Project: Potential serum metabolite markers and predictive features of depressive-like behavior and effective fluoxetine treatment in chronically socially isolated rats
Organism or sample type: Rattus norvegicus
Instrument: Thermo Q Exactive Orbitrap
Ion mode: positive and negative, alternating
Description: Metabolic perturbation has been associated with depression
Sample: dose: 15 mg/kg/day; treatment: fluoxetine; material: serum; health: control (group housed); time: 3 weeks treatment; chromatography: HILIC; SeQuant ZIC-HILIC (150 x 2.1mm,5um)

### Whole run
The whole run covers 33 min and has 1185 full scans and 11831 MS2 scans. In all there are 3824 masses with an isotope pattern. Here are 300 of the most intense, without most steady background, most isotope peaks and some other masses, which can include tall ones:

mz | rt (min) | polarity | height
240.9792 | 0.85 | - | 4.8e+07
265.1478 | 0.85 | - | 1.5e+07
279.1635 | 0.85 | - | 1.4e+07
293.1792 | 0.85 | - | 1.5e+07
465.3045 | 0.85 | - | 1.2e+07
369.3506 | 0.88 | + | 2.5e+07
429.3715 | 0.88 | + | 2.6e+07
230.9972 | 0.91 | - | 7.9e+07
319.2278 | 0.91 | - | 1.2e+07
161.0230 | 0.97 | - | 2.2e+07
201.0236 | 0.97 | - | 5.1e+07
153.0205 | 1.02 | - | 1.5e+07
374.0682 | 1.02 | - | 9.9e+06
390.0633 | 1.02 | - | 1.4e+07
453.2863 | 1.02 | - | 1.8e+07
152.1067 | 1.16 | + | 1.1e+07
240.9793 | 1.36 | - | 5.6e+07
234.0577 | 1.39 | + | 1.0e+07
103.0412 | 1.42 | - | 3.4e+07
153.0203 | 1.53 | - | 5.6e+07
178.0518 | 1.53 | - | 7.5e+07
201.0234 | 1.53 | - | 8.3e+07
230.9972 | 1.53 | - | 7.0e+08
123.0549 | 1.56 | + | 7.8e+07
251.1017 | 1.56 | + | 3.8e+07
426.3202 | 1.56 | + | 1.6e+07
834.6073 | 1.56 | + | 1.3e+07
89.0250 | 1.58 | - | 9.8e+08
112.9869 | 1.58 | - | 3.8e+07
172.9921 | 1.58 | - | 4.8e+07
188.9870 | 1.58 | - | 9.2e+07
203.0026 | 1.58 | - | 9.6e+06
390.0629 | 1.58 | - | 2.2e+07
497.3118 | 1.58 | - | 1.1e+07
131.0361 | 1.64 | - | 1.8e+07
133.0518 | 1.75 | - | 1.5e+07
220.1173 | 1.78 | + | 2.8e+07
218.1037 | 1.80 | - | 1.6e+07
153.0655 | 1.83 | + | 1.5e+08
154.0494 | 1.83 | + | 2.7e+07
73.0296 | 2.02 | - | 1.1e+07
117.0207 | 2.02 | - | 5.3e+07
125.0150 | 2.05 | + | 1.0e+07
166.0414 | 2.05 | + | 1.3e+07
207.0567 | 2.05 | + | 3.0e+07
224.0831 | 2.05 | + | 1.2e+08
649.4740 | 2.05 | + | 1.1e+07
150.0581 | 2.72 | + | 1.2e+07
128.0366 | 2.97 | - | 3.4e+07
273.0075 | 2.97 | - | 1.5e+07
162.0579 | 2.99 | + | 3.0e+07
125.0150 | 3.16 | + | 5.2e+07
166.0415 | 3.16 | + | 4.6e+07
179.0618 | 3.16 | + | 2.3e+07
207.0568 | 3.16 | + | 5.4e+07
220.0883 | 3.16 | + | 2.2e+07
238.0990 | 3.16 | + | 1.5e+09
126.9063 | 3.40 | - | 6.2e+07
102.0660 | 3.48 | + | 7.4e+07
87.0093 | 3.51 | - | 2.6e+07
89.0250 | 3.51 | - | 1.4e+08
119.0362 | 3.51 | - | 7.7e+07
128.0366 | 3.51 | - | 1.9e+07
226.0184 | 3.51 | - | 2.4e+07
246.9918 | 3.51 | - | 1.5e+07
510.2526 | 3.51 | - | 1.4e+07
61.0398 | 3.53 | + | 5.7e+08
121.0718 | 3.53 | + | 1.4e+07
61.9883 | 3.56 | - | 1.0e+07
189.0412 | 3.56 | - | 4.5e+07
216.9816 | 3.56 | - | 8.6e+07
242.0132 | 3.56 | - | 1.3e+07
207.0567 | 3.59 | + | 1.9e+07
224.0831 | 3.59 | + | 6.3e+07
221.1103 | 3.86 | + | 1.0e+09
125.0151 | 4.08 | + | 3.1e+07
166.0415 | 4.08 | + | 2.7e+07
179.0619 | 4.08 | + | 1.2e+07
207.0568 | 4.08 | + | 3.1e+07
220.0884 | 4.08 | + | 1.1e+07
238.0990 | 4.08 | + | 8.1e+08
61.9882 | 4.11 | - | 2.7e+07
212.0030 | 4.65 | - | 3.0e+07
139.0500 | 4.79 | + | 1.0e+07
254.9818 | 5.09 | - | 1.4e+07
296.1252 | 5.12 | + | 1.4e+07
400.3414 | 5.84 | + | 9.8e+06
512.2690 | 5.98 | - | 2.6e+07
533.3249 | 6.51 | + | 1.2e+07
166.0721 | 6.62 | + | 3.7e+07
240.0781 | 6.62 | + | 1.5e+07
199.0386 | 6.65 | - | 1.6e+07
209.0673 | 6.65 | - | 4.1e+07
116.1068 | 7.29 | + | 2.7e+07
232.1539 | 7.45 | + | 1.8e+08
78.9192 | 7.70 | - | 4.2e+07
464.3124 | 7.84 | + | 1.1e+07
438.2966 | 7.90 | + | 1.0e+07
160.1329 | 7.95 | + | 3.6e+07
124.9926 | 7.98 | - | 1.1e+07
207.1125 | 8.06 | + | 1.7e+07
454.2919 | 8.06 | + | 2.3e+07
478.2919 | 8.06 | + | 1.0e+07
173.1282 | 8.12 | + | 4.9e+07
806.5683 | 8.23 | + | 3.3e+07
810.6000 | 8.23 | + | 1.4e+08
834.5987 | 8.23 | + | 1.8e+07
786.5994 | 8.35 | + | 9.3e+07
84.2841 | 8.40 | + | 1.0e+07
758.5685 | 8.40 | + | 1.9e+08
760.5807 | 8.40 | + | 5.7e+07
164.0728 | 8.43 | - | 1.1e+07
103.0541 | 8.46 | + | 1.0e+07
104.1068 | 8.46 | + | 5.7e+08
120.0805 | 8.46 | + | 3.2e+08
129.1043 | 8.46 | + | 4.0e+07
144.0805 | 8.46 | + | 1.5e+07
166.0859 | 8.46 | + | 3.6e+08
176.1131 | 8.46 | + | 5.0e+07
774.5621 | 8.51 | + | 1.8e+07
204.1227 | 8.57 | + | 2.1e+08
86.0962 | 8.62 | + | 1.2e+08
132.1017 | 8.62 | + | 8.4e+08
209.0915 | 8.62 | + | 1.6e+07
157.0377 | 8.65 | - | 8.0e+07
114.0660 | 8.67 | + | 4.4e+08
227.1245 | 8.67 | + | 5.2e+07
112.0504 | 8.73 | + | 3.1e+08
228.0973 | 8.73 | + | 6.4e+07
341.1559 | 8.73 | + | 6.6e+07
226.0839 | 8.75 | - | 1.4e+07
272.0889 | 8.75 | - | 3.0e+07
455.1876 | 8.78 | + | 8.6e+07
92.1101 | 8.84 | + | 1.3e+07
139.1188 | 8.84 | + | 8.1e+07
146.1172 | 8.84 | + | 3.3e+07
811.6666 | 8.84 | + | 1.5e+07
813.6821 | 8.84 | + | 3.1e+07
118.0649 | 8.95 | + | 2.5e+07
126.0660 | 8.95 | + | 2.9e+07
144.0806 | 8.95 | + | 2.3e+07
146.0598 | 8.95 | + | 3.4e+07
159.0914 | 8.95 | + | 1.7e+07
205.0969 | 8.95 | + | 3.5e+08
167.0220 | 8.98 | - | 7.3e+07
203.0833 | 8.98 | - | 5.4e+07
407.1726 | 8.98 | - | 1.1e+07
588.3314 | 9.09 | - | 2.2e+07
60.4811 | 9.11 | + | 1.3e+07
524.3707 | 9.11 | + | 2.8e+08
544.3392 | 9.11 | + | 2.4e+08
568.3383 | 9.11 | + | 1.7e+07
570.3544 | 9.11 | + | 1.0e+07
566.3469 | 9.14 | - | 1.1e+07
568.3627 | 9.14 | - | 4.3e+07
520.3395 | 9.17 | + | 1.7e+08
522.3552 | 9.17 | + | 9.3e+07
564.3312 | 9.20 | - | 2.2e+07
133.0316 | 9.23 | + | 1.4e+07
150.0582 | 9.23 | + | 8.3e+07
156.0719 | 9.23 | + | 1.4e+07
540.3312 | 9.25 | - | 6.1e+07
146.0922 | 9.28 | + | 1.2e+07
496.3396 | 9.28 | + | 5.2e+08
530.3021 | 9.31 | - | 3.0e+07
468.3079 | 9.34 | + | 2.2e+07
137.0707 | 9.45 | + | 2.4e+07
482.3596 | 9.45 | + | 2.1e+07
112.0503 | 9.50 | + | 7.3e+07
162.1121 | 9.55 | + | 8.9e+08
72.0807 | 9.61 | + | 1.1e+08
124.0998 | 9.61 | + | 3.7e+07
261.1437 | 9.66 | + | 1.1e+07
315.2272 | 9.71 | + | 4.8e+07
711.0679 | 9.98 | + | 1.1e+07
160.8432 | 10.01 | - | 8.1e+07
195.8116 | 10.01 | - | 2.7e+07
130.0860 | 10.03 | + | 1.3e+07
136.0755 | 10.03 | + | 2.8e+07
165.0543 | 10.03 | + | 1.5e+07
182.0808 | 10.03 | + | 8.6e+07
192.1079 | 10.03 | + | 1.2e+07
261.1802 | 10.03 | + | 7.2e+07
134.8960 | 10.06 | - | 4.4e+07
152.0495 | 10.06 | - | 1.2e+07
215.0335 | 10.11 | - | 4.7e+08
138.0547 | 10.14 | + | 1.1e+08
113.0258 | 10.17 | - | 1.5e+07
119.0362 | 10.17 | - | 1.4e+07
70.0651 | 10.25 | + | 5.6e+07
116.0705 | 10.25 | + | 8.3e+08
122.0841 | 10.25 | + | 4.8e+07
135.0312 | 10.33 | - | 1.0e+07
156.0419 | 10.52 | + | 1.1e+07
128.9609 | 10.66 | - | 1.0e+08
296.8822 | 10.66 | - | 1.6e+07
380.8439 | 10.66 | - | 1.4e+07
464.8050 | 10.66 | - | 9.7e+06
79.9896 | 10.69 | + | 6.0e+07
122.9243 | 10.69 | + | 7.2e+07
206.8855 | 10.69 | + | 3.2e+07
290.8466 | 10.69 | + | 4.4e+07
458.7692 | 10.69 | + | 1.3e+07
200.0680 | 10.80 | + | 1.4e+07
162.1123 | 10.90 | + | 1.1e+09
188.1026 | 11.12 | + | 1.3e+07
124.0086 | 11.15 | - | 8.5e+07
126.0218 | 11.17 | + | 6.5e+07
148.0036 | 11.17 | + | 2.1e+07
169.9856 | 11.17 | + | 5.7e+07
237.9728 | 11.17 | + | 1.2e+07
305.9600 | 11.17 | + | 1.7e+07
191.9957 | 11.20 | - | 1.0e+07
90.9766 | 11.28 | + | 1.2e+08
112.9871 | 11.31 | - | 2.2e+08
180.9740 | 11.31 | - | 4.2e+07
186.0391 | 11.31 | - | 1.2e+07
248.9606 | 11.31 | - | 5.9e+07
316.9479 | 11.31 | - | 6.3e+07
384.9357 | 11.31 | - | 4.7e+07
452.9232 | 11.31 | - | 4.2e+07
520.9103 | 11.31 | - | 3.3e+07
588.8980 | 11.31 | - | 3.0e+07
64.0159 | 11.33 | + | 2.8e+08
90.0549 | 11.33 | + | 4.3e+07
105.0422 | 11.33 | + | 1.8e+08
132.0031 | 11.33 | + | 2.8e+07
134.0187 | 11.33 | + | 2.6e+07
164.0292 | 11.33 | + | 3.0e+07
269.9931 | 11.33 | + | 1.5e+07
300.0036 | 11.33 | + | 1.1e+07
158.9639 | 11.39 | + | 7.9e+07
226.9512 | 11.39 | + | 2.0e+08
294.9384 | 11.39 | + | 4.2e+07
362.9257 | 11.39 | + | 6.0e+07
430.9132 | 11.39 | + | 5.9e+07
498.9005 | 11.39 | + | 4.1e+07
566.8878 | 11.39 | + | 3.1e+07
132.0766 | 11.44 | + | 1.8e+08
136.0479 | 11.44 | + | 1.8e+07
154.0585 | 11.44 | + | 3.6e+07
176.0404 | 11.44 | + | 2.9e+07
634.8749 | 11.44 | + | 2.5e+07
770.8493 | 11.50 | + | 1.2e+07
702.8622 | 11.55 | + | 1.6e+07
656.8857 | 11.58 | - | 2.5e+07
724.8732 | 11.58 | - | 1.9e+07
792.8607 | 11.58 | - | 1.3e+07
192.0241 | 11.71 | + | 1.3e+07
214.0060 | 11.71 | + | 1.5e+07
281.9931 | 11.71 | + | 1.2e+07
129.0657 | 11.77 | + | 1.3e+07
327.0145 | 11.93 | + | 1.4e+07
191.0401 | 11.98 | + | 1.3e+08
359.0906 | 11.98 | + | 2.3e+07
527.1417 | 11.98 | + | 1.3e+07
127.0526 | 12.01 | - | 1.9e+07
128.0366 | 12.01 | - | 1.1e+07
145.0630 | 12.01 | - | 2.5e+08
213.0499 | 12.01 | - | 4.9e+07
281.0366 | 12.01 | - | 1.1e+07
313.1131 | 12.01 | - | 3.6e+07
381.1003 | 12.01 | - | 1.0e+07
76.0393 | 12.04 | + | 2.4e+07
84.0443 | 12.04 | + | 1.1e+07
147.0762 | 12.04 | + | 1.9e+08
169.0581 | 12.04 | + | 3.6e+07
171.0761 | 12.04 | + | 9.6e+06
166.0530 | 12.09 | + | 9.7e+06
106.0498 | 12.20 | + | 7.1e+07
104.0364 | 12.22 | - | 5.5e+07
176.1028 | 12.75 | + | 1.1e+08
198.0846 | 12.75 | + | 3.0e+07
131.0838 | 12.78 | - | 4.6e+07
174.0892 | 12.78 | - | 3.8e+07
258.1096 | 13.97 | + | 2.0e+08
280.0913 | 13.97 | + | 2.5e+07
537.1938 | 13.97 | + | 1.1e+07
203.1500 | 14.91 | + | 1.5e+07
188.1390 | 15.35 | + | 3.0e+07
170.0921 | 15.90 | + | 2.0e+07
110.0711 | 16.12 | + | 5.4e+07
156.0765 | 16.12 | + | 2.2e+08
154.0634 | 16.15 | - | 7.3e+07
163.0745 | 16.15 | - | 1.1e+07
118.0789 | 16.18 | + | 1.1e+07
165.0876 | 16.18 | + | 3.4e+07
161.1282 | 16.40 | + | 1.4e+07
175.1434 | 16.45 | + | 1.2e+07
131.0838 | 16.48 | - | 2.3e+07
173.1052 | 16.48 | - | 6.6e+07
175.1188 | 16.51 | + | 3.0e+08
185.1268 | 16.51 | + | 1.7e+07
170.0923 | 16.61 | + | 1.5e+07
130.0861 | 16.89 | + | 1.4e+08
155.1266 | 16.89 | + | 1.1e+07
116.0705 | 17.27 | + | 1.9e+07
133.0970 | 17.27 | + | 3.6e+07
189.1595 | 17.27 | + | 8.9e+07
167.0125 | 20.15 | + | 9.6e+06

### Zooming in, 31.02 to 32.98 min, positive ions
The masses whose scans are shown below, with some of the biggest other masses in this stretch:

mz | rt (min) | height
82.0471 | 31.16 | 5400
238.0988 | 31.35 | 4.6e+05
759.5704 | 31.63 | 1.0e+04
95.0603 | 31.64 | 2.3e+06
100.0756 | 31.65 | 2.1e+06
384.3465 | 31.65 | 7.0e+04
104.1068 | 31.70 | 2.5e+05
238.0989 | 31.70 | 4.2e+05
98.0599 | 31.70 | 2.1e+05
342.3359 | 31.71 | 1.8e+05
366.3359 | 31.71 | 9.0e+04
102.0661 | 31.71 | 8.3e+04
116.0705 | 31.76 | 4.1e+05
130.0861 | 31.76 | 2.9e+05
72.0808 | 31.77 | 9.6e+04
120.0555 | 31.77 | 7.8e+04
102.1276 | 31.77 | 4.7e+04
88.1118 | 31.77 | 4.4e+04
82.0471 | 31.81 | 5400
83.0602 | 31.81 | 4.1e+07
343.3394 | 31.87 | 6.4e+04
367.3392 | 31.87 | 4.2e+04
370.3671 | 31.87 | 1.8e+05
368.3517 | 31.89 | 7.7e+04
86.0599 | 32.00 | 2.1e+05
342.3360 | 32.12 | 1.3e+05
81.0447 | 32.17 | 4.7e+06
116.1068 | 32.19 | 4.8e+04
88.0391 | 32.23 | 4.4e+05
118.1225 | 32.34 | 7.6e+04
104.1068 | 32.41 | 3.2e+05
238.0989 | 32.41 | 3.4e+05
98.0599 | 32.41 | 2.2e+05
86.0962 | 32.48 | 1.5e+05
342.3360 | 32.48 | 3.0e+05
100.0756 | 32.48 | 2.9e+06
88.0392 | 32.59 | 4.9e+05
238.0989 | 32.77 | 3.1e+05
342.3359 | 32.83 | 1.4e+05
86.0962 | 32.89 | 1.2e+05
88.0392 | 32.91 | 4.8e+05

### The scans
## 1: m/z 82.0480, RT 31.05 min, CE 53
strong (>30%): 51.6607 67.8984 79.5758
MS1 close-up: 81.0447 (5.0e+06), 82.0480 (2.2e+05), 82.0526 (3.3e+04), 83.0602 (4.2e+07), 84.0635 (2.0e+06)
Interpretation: Ion formula C4H5N2+; adduct and structure open. The selected precursor is its M+1 isotope peak.

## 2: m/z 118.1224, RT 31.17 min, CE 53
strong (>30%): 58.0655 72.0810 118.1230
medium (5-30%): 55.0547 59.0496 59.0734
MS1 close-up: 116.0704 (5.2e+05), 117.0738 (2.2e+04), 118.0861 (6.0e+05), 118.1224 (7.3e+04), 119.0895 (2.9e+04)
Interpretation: Assigned product ions: 72.0810 C4H10N+, 58.0655 C3H8N+, 55.0547 C4H7+. Ion formula C6H16NO+; adduct and structure open.
Ranked candidates for C6H16NO [M]+: 2-methylcholine, CC(O)C[N+](C)(C)C: 0.10 | something else: 0.90

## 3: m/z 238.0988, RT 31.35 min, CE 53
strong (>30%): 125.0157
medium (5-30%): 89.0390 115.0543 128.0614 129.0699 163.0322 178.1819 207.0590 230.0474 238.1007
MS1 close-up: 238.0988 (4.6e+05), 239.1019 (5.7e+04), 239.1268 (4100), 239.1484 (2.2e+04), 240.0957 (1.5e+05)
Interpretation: Ion formula C13H17ClNO+; adduct and structure open.

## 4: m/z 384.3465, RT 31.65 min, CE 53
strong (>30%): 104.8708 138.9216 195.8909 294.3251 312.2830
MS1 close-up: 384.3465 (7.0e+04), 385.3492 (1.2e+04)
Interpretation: Best ion formula, uncertain: C23H46NO3+. Some main peaks are unassigned, so the spectrum may be mixed.

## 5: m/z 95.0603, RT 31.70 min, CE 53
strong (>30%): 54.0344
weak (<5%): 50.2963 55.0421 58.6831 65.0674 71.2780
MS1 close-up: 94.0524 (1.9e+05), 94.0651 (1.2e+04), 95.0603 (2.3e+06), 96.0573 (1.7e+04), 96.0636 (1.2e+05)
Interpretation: Ion formula C5H7N2+; adduct and structure open.

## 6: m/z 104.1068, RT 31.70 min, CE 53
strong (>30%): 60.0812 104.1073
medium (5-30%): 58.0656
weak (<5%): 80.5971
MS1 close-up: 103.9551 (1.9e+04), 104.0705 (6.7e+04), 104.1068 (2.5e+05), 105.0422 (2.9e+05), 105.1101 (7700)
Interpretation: [M]+ of C5H14NO; best candidate, uncertain: Choline, C[N+](C)(C)CCO.
Ranked candidates for C5H14NO [M]+: Choline, C[N+](C)(C)CCO: 0.67 | something else: 0.33

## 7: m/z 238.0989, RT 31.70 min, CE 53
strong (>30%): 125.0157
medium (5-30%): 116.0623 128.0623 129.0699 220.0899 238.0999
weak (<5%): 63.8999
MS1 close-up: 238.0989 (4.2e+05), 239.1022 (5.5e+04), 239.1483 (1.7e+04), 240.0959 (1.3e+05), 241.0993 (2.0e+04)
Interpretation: Likely Ketamine, CNC1(c2ccccc2Cl)CCCCC1=O (C13H16ClNO, [M+H]+).
Ranked candidates for C13H16ClNO [M+H]+: Ketamine, CNC1(c2ccccc2Cl)CCCCC1=O: 0.82 | 1-(2-chlorophenyl)-2-methyliminocyclohexan-1-ol, CN=C1CCCCC1(O)c1ccccc1Cl: 0.04 | something else: 0.14

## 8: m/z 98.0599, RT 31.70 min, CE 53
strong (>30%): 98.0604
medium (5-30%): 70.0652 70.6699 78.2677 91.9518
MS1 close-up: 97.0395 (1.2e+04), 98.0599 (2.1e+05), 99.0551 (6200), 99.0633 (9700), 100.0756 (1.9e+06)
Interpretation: Ion formula C5H8NO+; adduct and structure open.

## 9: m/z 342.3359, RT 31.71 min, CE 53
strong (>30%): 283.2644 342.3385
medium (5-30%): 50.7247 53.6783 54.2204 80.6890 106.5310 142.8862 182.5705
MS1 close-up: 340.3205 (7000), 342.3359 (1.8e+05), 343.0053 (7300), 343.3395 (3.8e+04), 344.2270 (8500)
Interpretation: Ion formula C21H44NO2+; adduct and structure open. A better scan would help confirm this. Some main peaks are unassigned, so the spectrum may be mixed.

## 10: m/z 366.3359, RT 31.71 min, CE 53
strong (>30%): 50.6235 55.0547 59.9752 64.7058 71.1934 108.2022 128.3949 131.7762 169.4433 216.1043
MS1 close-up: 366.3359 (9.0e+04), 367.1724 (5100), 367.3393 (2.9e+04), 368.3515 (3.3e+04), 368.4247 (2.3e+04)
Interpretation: Best ion formula, uncertain: C23H44NO2+. A better scan would help confirm this. Some main peaks are unassigned, so the spectrum may be mixed.

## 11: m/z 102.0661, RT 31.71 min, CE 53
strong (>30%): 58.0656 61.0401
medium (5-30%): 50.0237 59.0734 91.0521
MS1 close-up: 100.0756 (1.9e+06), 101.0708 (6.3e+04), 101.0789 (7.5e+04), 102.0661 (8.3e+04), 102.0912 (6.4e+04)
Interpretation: Ion formula C3H8N3O+; adduct and structure open. The spectrum may be mixed.

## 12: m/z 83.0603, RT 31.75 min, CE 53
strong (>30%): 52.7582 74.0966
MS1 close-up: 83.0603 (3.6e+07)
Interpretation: Ion formula C4H7N2+; adduct and structure open. A better scan would help confirm this. Some main peaks are unassigned, so the spectrum may be mixed.

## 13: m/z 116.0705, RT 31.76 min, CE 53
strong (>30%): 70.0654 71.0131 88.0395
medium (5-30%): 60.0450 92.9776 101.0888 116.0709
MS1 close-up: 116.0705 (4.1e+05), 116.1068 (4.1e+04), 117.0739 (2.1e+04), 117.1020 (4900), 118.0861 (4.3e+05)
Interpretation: [M+H]+ of C5H9NO2; best candidate, uncertain: Proline, O=C(O)C1CCCN1.
Ranked candidates for C5H9NO2 [M+H]+: Proline, O=C(O)C1CCCN1: 0.59 | something else: 0.41

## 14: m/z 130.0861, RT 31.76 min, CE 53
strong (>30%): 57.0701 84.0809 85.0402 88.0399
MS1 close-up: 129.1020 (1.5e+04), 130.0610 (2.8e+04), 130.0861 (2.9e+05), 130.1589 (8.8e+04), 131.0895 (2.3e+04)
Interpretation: Likely formula C6H11NO2 ([M+H]+, ion C6H12NO2+).
Ranked candidates for C6H11NO2 [M+H]+: 2-imino-4-methylpentanoic acid, CC(C)CC(=N)C(=O)O: 0.07 | 2-iminohexanoic acid, CCCCC(=N)C(=O)O: 0.06 | N-(2-methylpropyl)-2-oxoacetamide, CC(C)CNC(=O)C=O: 0.06 | something else: 0.81

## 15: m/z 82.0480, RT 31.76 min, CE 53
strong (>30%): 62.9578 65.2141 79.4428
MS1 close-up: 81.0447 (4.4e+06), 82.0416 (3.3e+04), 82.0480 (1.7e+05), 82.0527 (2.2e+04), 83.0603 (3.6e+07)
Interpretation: Ion formula C4H5N2+; adduct and structure open. The selected precursor is its M+1 isotope peak.

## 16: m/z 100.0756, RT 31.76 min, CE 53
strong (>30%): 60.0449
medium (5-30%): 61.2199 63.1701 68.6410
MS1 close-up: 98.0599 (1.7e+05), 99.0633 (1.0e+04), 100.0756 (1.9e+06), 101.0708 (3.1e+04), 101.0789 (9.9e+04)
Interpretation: Ion formula C5H10NO+; adduct and structure open. A better scan would help confirm this.

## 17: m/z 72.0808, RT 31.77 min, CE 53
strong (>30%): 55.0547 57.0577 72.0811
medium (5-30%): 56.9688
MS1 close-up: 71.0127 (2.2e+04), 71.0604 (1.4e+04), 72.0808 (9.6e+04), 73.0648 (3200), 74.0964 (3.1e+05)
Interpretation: Likely formula C4H9N ([M+H]+, ion C4H10N+).
Ranked candidates for C4H9N [M+H]+: Pyrrolidine, C1CCNC1: 0.26 | N-methylprop-1-en-2-amine, C=C(C)NC: 0.04 | but-1-en-2-amine, C=C(N)CC: 0.03 | something else: 0.67

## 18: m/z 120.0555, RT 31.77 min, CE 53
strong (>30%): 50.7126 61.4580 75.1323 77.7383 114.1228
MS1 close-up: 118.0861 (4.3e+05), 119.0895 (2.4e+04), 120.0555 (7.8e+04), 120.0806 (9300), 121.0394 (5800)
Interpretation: Best ion formula, uncertain: C6H6N3+. A better scan would help confirm this. Some main peaks are unassigned, so the spectrum may be mixed.

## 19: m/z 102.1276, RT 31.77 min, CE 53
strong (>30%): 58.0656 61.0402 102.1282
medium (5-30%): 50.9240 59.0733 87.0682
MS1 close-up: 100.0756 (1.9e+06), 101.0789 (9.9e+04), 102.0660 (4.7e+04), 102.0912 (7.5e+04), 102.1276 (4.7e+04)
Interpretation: Likely formula C6H15N ([M+H]+, ion C6H16N+). The spectrum may be mixed.

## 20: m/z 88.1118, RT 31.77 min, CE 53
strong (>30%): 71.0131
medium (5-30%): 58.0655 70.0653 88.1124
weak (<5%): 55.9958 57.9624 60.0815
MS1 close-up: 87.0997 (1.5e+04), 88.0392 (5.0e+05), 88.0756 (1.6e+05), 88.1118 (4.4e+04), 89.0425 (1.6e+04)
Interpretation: Fragments: 60.0815 C3H10N+, 58.0655 C3H8N+. Best ion formula, uncertain: C5H14N+. Some main peaks are unassigned, so the spectrum may be mixed. The spectrum may be mixed.

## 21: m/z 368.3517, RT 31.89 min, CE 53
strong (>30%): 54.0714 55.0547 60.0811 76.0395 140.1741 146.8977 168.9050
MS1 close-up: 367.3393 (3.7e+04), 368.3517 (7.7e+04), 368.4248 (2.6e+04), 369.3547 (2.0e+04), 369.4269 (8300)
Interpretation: Best ion formula, uncertain: C23H46NO2+. Some main peaks are unassigned, so the spectrum may be mixed.

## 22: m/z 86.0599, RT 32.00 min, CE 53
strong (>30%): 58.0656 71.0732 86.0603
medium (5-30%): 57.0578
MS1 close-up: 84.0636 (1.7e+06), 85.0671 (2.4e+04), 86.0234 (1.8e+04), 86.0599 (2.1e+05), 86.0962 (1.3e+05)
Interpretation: Likely formula C4H7NO ([M+H]+, ion C4H8NO+).
Ranked candidates: 2-Pyrrolidinone, OC1=NCCC1 as [M+H]+: 0.07 | 1,1-dimethylaziridin-1-ium-2-one, C[N+]1(C)CC1=O as [M]+: 0.06 | 1-(aziridin-1-yl)ethanone, CC(=O)N1CC1 as [M+H]+: 0.04 | Methacrylamide, C=C(C)C(N)=O as [M+H]+: 0.04 | 1,3-dimethylaziridin-2-one, CC1C(=O)N1C as [M+H]+: 0.04 | something else: 0.75

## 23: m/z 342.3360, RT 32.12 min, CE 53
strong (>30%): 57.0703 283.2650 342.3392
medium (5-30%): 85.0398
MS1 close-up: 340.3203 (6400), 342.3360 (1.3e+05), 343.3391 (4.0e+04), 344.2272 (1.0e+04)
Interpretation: Ion formula C21H44NO2+; adduct and structure open.

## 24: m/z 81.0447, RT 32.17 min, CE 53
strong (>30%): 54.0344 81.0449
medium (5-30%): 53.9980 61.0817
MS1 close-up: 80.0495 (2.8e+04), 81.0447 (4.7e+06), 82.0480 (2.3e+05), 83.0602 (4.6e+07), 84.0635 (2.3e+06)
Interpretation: Ion formula C4H5N2+; adduct and structure open.
Ranked candidates for C4H4N2 [M+H]+: Pyrimidine, c1cncnc1: 0.15 | Pyrazine, c1cnccn1: 0.10 | Pyridazine, c1ccnnc1: 0.03 | something else: 0.72

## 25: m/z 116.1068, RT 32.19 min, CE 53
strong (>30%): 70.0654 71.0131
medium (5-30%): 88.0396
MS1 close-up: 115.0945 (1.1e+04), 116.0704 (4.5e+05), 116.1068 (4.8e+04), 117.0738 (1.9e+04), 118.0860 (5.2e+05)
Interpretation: Ion formula C6H14NO+; adduct and structure open.

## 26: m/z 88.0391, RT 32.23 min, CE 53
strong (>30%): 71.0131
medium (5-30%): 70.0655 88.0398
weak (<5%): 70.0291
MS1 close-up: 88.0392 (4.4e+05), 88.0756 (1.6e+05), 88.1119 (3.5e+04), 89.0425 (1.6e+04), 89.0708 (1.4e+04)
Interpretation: Ion formula C3H6NO2+; adduct and structure open.

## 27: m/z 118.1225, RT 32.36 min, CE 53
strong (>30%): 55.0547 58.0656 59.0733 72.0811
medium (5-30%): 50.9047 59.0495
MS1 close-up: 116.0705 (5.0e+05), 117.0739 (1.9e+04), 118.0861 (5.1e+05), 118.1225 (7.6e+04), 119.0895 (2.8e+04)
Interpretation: Fragments: 72.0811 C4H10N+, 58.0656 C3H8N+. Ion formula C6H16NO+; adduct and structure open.
Ranked candidates for C6H16NO [M]+: 2-methylcholine, CC(O)C[N+](C)(C)C: 0.10 | something else: 0.90

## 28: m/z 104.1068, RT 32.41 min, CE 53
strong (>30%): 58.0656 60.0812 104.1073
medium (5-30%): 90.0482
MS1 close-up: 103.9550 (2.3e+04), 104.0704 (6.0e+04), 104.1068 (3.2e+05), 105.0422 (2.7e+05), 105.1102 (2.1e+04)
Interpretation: Ion formula C5H14NO+; adduct and structure open.

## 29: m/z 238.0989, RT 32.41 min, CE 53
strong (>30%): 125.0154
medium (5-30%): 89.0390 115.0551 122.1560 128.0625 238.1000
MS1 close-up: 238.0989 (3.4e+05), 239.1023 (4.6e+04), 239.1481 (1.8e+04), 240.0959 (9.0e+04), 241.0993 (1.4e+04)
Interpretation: Ion formula C13H17ClNO+; adduct and structure open. Likely class: Benzene and substituted derivatives.

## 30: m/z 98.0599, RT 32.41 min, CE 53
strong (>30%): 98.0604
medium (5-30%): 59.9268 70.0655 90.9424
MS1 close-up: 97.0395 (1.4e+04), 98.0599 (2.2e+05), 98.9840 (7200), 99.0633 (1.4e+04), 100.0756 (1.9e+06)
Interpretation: Ion formula C5H8NO+; adduct and structure open.
Ranked candidates: Proline, O=C(O)C1CCCN1 as [M+H-H2O]+: 0.11 | 3-prop-2-enylaziridin-2-one, C=CCC1NC1=O as [M+H]+: 0.03 | something else: 0.86

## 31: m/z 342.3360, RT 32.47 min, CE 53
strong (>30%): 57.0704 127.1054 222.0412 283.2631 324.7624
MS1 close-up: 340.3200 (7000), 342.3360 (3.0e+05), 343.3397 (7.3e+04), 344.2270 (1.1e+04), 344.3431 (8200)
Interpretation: Ion formula C21H44NO2+; adduct and structure open.
Ranked candidates for C21H44NO2 [M]+: hexadecanoylcholine, CCCCCCCCCCCCCCCC(=O)OCC[N+](C)(C)C: 0.24 | something else: 0.76

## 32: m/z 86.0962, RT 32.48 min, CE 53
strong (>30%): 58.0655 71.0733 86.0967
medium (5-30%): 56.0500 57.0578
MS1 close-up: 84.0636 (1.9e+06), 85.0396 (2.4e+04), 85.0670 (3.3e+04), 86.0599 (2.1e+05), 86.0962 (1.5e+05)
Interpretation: Ion formula C5H12N+; adduct and structure open.

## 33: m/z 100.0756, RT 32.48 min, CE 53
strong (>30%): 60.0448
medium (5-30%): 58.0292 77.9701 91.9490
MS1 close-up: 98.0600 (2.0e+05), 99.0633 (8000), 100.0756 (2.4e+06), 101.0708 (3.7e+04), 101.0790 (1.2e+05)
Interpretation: Ion formula C5H10NO+; adduct and structure open.

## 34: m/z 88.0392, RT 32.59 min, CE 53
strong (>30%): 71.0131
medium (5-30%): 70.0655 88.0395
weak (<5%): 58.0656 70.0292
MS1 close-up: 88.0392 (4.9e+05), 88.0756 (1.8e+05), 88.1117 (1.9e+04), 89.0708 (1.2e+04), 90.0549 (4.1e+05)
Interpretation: Ion formula C3H6NO2+; adduct and structure open.

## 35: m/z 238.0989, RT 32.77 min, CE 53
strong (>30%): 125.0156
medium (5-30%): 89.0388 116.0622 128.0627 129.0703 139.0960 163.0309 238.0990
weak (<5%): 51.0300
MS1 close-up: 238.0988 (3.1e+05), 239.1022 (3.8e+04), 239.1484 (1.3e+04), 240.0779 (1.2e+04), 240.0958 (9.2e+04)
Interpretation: Assigned ions: 163.0309 C10H8Cl+, 129.0703 C10H9+, 125.0156 C7H6Cl+, 89.0388 C7H5+. Formula C13H16ClNO, ion [M+H]+. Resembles Ketamine (CNC1(c2ccccc2Cl)CCCCC1=O) but not peak for peak; possibly an isomer.

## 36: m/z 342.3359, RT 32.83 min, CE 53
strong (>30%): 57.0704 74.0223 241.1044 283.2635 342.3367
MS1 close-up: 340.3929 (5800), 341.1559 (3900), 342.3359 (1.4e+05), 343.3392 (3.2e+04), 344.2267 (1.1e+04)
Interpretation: Ion formula C21H44NO2+; adduct and structure open.

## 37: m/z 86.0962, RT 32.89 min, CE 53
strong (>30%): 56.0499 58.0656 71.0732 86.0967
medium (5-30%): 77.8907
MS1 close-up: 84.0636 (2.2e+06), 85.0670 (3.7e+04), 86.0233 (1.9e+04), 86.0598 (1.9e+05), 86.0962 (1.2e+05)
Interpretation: Fragment formulas: 58.0656 C3H8N+, 56.0499 C3H6N+. Ion formula C5H12N+; adduct and structure open. Likely class: Organonitrogen compounds.

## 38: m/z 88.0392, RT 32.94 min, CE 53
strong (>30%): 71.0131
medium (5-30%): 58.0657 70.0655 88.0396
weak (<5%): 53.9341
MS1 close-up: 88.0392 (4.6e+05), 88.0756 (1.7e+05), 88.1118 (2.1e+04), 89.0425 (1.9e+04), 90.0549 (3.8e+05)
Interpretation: Ion formula C3H6NO2+; adduct and structure open.

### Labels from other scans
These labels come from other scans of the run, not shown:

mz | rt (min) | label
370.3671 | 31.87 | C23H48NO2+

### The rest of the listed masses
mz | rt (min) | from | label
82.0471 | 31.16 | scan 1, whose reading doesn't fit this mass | not assigned
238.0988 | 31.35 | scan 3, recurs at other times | C13H17ClNO+ (perhaps background, or a peak's tail)
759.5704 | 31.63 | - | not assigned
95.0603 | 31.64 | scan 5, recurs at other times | C5H7N2+ (perhaps background, or a peak's tail)
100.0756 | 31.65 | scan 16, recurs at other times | probably C5H10NO+ (perhaps background, or a peak's tail)
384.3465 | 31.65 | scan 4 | tentatively C23H46NO3+ (the spectrum may be mixed)
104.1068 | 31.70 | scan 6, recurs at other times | tentatively Choline, C5H14NO [M]+ (perhaps background, or a peak's tail)
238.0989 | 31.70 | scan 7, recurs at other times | likely Ketamine, C13H16ClNO [M+H]+ (perhaps background, or a peak's tail)
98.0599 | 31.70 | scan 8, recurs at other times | probably C5H8NO+ (perhaps background, or a peak's tail)
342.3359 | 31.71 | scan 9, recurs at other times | probably C21H44NO2+ (the spectrum may be mixed) (perhaps background, or a peak's tail)
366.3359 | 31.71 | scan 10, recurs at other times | tentatively C23H44NO2+ (the spectrum may be mixed) (perhaps background, or a peak's tail)
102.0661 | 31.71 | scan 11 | probably C3H8N3O+ (the spectrum may be mixed)
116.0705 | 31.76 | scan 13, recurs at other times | tentatively Proline, C5H9NO2 [M+H]+ (perhaps background, or a peak's tail)
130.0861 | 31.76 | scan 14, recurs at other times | probably C6H11NO2 [M+H]+ (perhaps background, or a peak's tail)
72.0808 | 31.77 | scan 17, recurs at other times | probably C4H9N [M+H]+ (perhaps background, or a peak's tail)
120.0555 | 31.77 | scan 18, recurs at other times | tentatively C6H6N3+ (the spectrum may be mixed) (perhaps background, or a peak's tail)
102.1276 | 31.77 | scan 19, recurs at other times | probably C6H15N [M+H]+ (the spectrum may be mixed) (perhaps background, or a peak's tail)
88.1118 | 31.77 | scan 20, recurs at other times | tentatively C5H14N+ (the spectrum may be mixed) (perhaps background, or a peak's tail)
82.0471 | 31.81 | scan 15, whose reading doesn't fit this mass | not assigned
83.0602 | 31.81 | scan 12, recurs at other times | probably C4H7N2+ (the spectrum may be mixed) (perhaps background, or a peak's tail)
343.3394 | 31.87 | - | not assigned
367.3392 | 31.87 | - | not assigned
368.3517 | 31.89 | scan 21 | tentatively C23H46NO2+ (the spectrum may be mixed)
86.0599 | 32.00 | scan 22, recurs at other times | probably C4H7NO [M+H]+ (perhaps background, or a peak's tail)
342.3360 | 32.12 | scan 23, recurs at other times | C21H44NO2+ (perhaps background, or a peak's tail)
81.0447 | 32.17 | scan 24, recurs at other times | C4H5N2+ (perhaps background, or a peak's tail)
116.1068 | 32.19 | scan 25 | C6H14NO+
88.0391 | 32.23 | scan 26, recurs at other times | C3H6NO2+ (perhaps background, or a peak's tail)
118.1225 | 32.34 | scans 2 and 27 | C6H16NO+
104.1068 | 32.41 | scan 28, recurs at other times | C5H14NO+ (perhaps background, or a peak's tail)
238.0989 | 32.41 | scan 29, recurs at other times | C13H17ClNO+ (perhaps background, or a peak's tail)
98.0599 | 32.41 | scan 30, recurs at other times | C5H8NO+ (perhaps background, or a peak's tail)
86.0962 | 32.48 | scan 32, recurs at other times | C5H12N+ (perhaps background, or a peak's tail)
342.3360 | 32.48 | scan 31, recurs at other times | C21H44NO2+ (perhaps background, or a peak's tail)
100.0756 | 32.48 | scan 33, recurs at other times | C5H10NO+ (perhaps background, or a peak's tail)
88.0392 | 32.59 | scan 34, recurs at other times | C3H6NO2+ (perhaps background, or a peak's tail)
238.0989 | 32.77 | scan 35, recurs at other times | tentatively Ketamine or an isomer, C13H16ClNO [M+H]+ (perhaps background, or a peak's tail)
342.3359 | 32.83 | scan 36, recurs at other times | C21H44NO2+ (perhaps background, or a peak's tail)
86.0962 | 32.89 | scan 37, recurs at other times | C5H12N+ (perhaps background, or a peak's tail)
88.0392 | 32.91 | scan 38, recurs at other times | C3H6NO2+ (perhaps background, or a peak's tail)